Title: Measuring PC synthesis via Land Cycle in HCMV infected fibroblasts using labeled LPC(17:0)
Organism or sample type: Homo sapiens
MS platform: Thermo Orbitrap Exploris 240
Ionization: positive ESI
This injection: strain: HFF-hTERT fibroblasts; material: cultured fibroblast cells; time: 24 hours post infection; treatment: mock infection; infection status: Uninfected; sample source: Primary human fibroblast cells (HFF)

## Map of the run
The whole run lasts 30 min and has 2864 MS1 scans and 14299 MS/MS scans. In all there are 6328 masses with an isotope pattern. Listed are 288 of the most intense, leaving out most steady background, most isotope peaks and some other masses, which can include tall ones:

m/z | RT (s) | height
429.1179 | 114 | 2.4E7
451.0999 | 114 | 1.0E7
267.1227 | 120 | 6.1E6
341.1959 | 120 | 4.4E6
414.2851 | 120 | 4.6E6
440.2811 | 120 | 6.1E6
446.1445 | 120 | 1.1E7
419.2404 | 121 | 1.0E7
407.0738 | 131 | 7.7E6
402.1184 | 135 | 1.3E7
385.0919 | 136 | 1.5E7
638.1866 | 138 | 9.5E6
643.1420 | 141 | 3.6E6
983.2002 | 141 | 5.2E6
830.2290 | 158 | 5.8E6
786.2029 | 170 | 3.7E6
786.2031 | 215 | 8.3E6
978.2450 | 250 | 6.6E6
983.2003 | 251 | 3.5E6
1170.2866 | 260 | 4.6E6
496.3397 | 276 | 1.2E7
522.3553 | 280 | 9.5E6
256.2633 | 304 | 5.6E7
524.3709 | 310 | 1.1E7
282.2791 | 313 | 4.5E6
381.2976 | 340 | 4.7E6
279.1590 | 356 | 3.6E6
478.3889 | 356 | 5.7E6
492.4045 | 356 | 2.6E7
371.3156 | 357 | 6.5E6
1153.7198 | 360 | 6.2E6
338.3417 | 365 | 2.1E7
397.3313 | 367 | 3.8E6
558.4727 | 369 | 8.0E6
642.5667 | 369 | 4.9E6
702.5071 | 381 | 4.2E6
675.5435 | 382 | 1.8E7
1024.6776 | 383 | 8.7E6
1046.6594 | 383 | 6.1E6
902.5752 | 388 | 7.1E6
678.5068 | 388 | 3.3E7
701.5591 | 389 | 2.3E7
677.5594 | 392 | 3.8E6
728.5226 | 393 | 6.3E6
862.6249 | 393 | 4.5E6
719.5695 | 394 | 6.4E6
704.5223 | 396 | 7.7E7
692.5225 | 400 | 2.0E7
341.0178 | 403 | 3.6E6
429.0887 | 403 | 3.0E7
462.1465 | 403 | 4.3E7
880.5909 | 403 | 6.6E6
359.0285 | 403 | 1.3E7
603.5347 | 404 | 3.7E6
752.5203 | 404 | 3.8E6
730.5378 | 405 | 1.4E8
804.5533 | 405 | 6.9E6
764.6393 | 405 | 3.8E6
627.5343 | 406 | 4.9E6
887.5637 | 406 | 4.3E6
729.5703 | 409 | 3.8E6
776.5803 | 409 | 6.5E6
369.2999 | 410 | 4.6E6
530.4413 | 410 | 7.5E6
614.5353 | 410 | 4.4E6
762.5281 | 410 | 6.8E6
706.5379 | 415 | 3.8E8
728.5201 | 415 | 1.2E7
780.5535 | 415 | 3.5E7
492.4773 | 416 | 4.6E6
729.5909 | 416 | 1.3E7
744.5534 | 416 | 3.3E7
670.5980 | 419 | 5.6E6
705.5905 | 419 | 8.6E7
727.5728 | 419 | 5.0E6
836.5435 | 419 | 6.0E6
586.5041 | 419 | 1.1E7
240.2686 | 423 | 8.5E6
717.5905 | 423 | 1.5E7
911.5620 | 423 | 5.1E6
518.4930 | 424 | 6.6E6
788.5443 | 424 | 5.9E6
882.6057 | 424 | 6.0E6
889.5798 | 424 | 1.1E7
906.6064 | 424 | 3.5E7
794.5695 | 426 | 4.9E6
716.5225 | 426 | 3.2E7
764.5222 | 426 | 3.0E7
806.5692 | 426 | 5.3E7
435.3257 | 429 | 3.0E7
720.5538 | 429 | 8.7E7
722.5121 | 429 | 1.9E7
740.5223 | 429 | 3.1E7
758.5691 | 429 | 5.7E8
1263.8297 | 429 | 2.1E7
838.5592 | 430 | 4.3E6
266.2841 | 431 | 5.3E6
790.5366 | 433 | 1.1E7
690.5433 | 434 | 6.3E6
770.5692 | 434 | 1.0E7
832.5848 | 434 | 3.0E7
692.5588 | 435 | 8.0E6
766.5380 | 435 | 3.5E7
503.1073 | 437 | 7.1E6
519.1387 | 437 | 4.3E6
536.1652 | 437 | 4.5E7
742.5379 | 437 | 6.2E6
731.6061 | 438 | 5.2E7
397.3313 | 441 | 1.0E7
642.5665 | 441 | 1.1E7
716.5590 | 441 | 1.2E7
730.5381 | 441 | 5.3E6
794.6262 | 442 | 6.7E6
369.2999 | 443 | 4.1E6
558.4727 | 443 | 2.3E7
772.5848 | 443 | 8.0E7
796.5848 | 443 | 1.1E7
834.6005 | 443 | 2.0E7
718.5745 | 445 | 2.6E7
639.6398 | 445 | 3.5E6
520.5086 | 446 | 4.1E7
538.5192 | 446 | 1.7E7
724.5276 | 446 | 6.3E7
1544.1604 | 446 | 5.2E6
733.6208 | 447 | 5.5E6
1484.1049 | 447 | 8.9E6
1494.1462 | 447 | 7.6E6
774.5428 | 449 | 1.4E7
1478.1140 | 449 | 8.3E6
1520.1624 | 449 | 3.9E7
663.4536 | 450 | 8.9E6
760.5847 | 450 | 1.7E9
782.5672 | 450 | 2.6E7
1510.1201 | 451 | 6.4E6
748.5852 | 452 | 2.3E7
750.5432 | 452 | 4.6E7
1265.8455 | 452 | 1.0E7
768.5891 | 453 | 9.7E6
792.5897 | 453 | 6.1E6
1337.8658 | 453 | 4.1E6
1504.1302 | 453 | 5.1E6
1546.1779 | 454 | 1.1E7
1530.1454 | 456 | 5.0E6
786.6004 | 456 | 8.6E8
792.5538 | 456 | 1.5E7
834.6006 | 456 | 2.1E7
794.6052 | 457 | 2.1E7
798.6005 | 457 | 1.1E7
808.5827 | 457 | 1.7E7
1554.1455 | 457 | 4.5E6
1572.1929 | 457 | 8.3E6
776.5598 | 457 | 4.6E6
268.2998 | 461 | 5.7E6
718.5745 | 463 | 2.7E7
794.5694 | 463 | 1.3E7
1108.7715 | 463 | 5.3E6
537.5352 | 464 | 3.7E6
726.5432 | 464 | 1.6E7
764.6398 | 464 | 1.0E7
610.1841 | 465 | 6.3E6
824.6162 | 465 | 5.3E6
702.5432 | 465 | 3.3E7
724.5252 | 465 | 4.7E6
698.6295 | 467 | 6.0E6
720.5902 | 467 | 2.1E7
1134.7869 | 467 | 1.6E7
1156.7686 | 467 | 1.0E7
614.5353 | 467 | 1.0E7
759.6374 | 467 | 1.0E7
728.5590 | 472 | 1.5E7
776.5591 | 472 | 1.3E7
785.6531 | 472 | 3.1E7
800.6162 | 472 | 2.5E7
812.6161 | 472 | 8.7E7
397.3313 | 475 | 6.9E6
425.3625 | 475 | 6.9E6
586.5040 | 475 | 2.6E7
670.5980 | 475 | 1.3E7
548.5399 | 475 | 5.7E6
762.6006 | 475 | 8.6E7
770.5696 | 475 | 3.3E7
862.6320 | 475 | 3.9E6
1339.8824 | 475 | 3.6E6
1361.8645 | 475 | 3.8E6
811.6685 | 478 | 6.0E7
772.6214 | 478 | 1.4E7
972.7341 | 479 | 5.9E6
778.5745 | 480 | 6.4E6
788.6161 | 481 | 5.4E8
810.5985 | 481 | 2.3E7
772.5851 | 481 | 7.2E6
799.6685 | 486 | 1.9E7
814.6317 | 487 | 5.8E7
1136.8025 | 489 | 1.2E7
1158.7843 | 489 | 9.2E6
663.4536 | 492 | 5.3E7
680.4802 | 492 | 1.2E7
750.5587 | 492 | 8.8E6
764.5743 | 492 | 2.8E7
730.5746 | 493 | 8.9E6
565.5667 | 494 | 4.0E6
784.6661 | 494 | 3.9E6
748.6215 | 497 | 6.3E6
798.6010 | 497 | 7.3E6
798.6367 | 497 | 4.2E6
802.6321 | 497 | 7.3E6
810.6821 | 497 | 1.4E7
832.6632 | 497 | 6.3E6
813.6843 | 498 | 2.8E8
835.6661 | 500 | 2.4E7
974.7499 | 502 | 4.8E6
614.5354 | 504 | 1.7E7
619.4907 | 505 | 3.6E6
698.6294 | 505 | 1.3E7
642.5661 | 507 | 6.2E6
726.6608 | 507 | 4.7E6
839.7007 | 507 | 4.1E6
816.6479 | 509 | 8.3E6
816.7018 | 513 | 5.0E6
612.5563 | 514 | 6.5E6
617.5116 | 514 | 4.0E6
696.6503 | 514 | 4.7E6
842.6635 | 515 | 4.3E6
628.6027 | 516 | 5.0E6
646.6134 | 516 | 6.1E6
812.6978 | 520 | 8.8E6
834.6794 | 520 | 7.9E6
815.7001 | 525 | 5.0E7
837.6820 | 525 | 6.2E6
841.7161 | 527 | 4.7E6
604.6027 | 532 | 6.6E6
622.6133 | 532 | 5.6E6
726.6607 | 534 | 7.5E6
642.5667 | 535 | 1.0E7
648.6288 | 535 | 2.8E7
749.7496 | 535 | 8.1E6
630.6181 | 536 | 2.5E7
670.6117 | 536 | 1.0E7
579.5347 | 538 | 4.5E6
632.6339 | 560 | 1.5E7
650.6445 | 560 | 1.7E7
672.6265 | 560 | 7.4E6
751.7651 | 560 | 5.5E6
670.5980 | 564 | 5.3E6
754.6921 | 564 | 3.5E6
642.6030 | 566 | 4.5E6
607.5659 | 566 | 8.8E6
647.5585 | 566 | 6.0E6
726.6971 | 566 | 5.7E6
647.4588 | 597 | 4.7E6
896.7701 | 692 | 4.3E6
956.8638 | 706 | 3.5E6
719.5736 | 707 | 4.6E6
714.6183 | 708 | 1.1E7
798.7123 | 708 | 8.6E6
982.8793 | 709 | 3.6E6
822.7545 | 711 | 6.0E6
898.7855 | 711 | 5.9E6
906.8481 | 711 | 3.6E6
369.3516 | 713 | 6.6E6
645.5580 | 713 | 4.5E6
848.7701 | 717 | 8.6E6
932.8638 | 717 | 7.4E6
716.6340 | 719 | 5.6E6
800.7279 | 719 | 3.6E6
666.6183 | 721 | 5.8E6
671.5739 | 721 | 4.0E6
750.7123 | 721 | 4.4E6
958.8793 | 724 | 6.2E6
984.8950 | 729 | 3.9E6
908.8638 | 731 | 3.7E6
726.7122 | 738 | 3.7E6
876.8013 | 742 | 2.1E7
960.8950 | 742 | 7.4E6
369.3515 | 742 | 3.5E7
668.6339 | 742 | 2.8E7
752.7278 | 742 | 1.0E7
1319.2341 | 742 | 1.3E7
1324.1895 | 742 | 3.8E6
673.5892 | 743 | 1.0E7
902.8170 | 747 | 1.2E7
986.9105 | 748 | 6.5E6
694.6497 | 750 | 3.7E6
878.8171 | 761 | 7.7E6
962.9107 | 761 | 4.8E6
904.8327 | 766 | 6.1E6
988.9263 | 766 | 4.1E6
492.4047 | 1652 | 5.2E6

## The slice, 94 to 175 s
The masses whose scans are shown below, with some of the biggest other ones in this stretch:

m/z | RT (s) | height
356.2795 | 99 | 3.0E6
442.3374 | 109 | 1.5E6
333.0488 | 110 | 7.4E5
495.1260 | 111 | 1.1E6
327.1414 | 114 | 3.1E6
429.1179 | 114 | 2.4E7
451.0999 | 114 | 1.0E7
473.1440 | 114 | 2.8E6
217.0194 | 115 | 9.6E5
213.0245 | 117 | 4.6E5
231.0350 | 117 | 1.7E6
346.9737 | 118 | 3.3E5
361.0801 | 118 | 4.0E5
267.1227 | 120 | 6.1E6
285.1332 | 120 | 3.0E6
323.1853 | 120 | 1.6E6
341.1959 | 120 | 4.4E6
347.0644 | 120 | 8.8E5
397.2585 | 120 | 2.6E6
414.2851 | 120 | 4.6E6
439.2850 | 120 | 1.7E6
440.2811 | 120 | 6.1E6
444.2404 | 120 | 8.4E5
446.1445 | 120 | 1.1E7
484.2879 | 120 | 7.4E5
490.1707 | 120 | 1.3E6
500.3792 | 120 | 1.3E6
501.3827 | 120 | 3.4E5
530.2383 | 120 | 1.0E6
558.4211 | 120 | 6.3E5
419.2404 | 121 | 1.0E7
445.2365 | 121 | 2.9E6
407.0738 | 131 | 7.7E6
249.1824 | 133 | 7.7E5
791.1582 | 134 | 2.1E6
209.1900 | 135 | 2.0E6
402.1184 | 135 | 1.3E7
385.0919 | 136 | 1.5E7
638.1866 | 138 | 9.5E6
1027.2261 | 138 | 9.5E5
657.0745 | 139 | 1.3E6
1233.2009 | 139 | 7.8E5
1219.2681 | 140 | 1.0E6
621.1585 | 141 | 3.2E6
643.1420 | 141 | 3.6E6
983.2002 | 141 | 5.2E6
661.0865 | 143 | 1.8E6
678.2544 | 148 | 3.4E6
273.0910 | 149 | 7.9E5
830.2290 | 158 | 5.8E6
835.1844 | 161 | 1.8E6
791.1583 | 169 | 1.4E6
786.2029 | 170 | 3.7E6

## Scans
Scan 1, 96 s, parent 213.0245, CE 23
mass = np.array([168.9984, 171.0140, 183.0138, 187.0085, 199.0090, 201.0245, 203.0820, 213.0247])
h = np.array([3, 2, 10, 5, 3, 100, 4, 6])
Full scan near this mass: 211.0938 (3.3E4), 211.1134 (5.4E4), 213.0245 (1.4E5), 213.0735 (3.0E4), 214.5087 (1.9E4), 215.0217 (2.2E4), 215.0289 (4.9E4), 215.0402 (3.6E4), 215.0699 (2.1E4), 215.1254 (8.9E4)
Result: Ranked ion formulas (unconfirmed): C9H10ClN2S+ 0.80; C6H13O4S2+ 0.20. If right, neutral C9H9ClN2S, [M+H]+.

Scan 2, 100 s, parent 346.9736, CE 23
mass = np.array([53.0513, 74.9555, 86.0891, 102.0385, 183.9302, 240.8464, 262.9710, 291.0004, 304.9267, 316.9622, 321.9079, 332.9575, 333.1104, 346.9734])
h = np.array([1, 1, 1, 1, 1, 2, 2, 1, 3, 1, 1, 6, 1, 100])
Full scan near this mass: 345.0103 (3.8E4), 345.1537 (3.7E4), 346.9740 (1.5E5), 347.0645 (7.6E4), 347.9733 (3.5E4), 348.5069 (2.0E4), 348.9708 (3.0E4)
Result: Likely inorganic or metal-containing ion. Confidence 0.65.

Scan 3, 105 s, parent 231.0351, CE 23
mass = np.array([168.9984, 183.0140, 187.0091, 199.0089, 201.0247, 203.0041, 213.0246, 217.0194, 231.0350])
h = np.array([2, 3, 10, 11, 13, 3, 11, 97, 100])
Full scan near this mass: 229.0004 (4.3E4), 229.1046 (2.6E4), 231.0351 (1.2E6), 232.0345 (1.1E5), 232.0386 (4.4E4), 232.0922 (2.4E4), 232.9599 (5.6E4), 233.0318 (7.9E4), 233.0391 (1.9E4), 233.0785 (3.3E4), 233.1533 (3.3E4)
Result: Likely metal adduct ion. Confidence 0.51.

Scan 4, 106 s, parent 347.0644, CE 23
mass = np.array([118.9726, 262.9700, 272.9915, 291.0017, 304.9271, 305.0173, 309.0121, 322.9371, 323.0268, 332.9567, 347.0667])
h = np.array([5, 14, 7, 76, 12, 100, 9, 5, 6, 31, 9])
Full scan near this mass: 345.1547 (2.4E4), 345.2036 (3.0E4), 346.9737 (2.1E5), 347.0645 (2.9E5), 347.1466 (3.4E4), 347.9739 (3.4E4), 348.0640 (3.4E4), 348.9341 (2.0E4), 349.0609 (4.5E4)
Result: Precursor loses C3H6 to 305.0173, C4H8 to 291.0017.

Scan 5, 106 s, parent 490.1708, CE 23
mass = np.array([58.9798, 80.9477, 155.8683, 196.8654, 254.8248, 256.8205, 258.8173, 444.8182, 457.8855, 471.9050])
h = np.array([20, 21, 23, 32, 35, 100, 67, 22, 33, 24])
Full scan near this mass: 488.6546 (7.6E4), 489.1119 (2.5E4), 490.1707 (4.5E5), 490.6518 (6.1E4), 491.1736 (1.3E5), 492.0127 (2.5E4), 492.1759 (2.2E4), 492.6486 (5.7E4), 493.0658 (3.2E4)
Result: Ion formula probably C24H28NO10+. Another ion of the same compound would help confirm this. Some main peaks are unassigned, so the spectrum may be mixed.

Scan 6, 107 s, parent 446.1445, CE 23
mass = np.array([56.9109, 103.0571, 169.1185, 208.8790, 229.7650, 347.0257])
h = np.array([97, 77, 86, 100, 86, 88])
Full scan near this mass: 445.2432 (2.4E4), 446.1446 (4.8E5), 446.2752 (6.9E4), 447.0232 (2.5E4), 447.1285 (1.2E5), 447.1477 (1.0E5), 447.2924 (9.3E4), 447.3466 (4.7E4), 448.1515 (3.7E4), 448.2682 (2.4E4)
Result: Ion formula probably C22H24NO9+. Another ion of the same compound would help confirm this. Some main peaks are unassigned, so the spectrum may be mixed.

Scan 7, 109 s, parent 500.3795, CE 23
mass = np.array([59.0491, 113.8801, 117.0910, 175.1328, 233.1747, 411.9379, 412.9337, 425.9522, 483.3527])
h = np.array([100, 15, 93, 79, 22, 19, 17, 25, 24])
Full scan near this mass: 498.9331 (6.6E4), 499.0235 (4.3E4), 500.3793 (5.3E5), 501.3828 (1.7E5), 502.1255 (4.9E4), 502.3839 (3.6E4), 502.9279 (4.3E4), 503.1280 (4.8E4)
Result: PPG (8), CC(O)COC(C)COC(C)COC(C)COC(C)COC(C)COC(C)COC(C)CO; C24H50O9, [M+NH4]+. No standard was run. Confidence 0.91. Class: Organooxygen compounds.
Candidates for C24H50O9 [M+NH4]+, with the chance of each: 91% PPG (8), CC(O)COC(C)COC(C)COC(C)COC(C)COC(C)COC(C)COC(C)CO | 9% other
Peak formulas, by exact mass: 483.3527: C24H51O9+ (NH3 lost) | 233.1747: C12H25O4+ | 175.1328: C9H19O3+ | 117.0910: C6H13O2+ | 59.0491: C3H7O+

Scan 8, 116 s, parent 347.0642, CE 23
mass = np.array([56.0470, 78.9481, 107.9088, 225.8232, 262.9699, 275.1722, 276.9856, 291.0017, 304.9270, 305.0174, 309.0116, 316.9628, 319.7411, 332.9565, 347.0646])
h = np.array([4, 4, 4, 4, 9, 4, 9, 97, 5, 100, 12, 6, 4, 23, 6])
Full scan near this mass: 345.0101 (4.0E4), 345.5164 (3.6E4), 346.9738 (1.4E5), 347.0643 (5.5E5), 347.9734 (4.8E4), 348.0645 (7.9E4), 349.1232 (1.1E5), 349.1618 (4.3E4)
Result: Ranked ion formulas (unconfirmed): C18H20BrO2+ 0.48; C12H16N2O8P+ 0.16. Precursor loses C3H6 to 305.0174, C4H8 to 291.0017.

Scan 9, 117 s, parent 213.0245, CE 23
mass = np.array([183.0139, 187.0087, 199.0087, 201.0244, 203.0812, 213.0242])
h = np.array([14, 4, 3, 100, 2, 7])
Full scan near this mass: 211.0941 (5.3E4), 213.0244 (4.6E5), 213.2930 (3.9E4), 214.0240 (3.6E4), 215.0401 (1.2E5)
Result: Ranked ion formulas (unconfirmed): C9H10ClN2S+ 0.52; C6H13O4S2+ 0.47. If right, neutral C9H9ClN2S, [M+H]+.

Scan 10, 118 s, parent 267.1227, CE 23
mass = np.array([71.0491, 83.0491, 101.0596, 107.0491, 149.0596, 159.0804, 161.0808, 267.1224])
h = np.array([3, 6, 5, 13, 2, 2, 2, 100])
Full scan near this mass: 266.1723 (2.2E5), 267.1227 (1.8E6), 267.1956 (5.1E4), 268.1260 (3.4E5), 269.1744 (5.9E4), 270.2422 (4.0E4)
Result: Composition C14H19O5+; not identified further. Confidence 0.99.
Peak formulas, by exact mass: 267.1224: precursor | 161.0808: C7H13O4+ (C7H6O lost) | 159.0804: C11H11O+ (C3H8O4 lost) | 149.0596: C9H9O2+ (C5H10O3 lost) | 107.0491: C7H7O+ (C7H12O4 lost) | 101.0596: C5H9O2+ (C9H10O3 lost) | 83.0491: C5H7O+ (C9H12O4 lost) | 71.0491: C4H7O+ (C10H12O4 lost)

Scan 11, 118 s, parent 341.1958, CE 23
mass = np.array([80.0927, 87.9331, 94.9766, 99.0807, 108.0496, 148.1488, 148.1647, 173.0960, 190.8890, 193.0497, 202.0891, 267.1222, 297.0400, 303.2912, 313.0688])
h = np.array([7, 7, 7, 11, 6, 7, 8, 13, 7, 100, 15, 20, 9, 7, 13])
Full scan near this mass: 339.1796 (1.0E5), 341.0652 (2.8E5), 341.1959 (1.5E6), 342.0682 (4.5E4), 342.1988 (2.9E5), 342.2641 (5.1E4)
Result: Ion formula probably C18H29O6+. Another ion of the same compound would help confirm this.

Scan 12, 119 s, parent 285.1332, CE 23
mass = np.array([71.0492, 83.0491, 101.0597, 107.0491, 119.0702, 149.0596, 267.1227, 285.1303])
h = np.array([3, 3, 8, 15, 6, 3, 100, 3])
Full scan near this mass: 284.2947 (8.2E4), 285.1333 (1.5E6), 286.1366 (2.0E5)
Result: Ion C14H21O6+, likely [M+H]+ of C14H20O6; structure open. Confidence 0.99. Class: Fatty Acyls.
Candidates for C14H20O6 [M+H]+, with the chance of each: 21% O=C(CCc1ccc(O)cc1)OCC(CO)(CO)CO (in silico) | 79% other
Peak formulas, by exact mass: 285.1303: precursor | 267.1227: C14H19O5+ (H2O lost) | 119.0702: C5H11O3+ (C9H10O3 lost) | 107.0491: C7H7O+ (C7H14O5 lost) | 101.0597: C5H9O2+ (C9H12O4 lost)

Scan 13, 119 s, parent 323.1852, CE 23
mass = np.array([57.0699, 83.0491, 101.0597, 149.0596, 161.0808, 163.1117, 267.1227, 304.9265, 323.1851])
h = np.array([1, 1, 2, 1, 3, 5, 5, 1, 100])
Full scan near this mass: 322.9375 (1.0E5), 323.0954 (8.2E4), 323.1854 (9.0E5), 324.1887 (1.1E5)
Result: Ion formula probably C18H27O5+. Confidence 0.81.
Peak formulas, by exact mass: 323.1851: precursor | 267.1227: C14H19O5+ (C4H8 lost) | 163.1117: C11H15O+ (C7H12O4 lost) | 161.0808: C7H13O4+ (C11H14O lost) | 149.0596: C9H9O2+ (C9H18O3 lost) | 101.0597: C5H9O2+ | 83.0491: C5H7O+ | 57.0699: C4H9+

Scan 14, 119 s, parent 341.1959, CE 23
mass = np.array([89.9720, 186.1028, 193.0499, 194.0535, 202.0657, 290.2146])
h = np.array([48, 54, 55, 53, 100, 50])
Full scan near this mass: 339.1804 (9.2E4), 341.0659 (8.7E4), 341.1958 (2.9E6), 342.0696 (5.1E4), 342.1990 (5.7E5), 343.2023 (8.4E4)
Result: Ion formula probably C18H29O6+. Another ion of the same compound would help confirm this. Some main peaks are unassigned, so the spectrum may be mixed.

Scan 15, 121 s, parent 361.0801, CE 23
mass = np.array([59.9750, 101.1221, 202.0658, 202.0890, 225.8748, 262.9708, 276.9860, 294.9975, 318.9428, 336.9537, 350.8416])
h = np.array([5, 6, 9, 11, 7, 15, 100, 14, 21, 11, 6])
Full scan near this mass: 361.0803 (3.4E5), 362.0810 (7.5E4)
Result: Ranked ion formulas (unconfirmed): C19H22BrO2+ 0.97. If C19H22BrO2+: fragments: 276.9860 C13H10BrO2+, 262.9708 C12H8BrO2+.

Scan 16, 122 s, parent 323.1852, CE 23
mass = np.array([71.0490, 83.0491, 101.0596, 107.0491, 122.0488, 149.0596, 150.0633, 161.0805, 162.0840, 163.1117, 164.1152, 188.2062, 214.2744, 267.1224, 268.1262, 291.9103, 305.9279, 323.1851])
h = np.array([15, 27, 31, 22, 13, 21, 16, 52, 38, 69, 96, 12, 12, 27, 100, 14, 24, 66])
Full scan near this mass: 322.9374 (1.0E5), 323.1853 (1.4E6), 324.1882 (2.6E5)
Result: Ion formula probably C18H27O5+. A better scan would help confirm this. Some main peaks are unassigned, so the spectrum may be mixed.

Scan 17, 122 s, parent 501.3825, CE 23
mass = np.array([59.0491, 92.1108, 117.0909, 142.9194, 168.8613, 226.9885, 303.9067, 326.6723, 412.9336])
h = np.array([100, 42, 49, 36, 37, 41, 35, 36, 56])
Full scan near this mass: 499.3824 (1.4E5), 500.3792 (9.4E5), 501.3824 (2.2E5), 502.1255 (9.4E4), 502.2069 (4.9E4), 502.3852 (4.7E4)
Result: Ion formula probably C24H54NO9+. The selected precursor is its M+1 isotope peak.

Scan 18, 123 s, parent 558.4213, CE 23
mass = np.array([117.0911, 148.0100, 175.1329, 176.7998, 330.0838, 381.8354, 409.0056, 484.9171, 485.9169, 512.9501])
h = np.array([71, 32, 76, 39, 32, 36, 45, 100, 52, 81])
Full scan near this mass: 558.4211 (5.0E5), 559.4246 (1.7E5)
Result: Composition C27H60NO10+; not identified further. A better scan would help confirm this. Some main peaks are unassigned, so the spectrum may be mixed.

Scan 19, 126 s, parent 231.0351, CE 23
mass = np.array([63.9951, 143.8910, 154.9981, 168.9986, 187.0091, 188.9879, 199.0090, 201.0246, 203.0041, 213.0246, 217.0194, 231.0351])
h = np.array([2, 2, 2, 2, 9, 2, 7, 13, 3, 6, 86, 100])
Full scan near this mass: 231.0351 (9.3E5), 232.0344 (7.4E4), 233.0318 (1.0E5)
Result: Likely metal adduct ion. Confidence 0.51.

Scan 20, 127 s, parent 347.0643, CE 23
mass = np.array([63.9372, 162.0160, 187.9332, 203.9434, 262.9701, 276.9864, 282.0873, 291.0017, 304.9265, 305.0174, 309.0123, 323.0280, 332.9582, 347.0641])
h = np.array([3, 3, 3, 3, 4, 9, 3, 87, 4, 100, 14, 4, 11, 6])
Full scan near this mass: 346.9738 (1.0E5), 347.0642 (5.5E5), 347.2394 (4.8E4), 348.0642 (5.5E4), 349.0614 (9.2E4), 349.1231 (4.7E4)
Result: Ranked ion formulas (unconfirmed): C12H16N2O8P+ 0.17; C13H16ClN2O7+ 0.15; C18H20BrO2+ 0.11. Precursor loses C3H6 to 305.0174, C4H8 to 291.0017.

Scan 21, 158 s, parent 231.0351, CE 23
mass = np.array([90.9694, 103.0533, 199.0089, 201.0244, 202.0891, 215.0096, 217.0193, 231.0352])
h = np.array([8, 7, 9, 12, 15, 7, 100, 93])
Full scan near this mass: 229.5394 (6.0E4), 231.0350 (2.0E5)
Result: Likely metal adduct ion. Confidence 0.51.

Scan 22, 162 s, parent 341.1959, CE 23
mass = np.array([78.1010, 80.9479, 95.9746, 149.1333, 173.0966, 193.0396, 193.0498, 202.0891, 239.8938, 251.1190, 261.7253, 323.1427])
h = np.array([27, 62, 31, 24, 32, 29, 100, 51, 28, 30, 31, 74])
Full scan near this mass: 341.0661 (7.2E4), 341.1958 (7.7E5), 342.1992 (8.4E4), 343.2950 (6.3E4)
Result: Ion formula probably C18H29O6+. Another ion of the same compound would help confirm this. Some main peaks are unassigned, so the spectrum may be mixed.

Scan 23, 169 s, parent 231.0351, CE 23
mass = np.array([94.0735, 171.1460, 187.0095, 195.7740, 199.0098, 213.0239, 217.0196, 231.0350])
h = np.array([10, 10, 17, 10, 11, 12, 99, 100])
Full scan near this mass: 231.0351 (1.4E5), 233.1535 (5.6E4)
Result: Likely metal adduct ion. Confidence 0.51.

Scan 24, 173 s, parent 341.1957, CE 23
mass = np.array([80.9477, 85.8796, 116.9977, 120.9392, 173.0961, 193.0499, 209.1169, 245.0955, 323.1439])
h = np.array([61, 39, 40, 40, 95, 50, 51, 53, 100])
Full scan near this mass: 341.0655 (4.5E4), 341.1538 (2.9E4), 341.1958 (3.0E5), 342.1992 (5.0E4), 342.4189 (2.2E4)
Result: Ion formula probably C18H29O6+. Another ion of the same compound would help confirm this.

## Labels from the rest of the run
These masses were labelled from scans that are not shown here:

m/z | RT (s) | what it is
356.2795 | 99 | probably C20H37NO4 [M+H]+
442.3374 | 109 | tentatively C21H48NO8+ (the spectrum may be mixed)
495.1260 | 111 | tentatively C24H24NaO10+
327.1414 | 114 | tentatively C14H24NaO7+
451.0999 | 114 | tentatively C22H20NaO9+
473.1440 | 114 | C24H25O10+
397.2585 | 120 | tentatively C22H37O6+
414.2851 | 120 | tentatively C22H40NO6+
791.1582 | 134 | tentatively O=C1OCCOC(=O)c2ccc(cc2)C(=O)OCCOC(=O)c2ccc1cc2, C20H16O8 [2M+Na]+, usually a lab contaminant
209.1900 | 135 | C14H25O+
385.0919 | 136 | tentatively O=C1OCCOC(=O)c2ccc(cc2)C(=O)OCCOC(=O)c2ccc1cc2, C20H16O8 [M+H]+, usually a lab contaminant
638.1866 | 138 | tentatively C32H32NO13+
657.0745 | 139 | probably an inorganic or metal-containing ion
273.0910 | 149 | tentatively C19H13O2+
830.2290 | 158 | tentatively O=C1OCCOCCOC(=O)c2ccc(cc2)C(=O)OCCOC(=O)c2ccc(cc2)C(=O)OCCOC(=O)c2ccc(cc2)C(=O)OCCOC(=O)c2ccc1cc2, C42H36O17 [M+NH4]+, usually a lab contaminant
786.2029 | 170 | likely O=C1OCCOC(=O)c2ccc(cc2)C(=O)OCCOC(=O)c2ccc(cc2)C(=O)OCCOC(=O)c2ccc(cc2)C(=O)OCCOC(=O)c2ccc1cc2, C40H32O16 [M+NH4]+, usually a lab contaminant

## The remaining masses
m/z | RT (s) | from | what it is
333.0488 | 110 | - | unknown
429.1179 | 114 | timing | probably [M+H]+ of the molecule that gives 451.0999 (tentatively C22H20O9)
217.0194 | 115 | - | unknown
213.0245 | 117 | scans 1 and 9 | unknown
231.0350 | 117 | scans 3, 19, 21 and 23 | probably a metal adduct ion
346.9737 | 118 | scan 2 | probably an inorganic or metal-containing ion
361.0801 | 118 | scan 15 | unknown
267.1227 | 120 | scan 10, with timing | probably [M+H-H2O]+ of the molecule that gives 285.1332 (C14H20O6)
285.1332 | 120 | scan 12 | probably C14H20O6 [M+H]+
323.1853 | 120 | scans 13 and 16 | tentatively C18H27O5+
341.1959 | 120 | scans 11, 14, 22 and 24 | tentatively C18H29O6+
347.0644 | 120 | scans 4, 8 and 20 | unknown
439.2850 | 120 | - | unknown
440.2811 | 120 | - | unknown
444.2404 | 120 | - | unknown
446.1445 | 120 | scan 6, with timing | probably [M+NH4]+ of the molecule that gives 451.0999 (tentatively C22H20O9)
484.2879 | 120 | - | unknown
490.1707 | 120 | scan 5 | tentatively C24H28NO10+ (the spectrum may be mixed)
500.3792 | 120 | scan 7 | PPG (8), C24H50O9 [M+NH4]+, usually a lab contaminant
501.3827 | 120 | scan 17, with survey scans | probably an isotope peak of 500.3792
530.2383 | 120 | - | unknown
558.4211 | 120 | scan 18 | probably C27H60NO10+ (the spectrum may be mixed)
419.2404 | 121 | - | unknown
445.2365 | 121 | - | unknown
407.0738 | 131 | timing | probably [M+Na]+ of the molecule that gives 385.0919 (C20H16O8), usually a lab contaminant
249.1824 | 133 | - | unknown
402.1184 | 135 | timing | probably [M+NH4]+ of the molecule that gives 385.0919 (C20H16O8), usually a lab contaminant
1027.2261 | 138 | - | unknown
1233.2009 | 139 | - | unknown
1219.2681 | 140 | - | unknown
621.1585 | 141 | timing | probably [M+H]+ of the molecule that gives 638.1866 (tentatively C32H28O13)
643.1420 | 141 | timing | probably [M+Na]+ of the molecule that gives 638.1866 (tentatively C32H28O13)
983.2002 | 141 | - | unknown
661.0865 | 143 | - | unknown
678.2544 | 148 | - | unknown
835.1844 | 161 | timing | probably [M+Na]+ of the molecule that gives 830.2290 (C42H36O17), usually a lab contaminant
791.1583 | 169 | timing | probably [M+Na]+ of the molecule that gives 786.2029 (C40H32O16), usually a lab contaminant

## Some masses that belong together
- At 114 s, 3 masses probably come from one molecule, C22H20O9: 451.0999 [M+Na]+, 429.1179 [M+H]+ and 446.1445 [M+NH4]+.
- At 120 s, 2 masses probably come from one molecule, C14H20O6: 285.1332 [M+H]+ and 267.1227 [M+H-H2O]+.
- At 136 s, 3 masses probably come from one molecule, tentatively O=C1OCCOC(=O)c2ccc(cc2)C(=O)OCCOC(=O)c2ccc1cc2 (C20H16O8), usually a lab contaminant: 385.0919 [M+H]+, 407.0738 [M+Na]+ and 402.1184 [M+NH4]+.
- At 138 s, 3 masses probably come from one molecule, C32H28O13: 638.1866 [M+NH4]+, 621.1585 [M+H]+ and 643.1420 [M+Na]+.
- At 158 s, 2 masses probably come from one molecule, tentatively O=C1OCCOCCOC(=O)c2ccc(cc2)C(=O)OCCOC(=O)c2ccc(cc2)C(=O)OCCOC(=O)c2ccc(cc2)C(=O)OCCOC(=O)c2ccc1cc2 (C42H36O17), usually a lab contaminant: 830.2290 [M+NH4]+ and 835.1844 [M+Na]+.
- At 170 s, 2 masses probably come from one molecule, likely O=C1OCCOC(=O)c2ccc(cc2)C(=O)OCCOC(=O)c2ccc(cc2)C(=O)OCCOC(=O)c2ccc(cc2)C(=O)OCCOC(=O)c2ccc1cc2 (C40H32O16), usually a lab contaminant: 786.2029 [M+NH4]+ and 791.1583 [M+Na]+.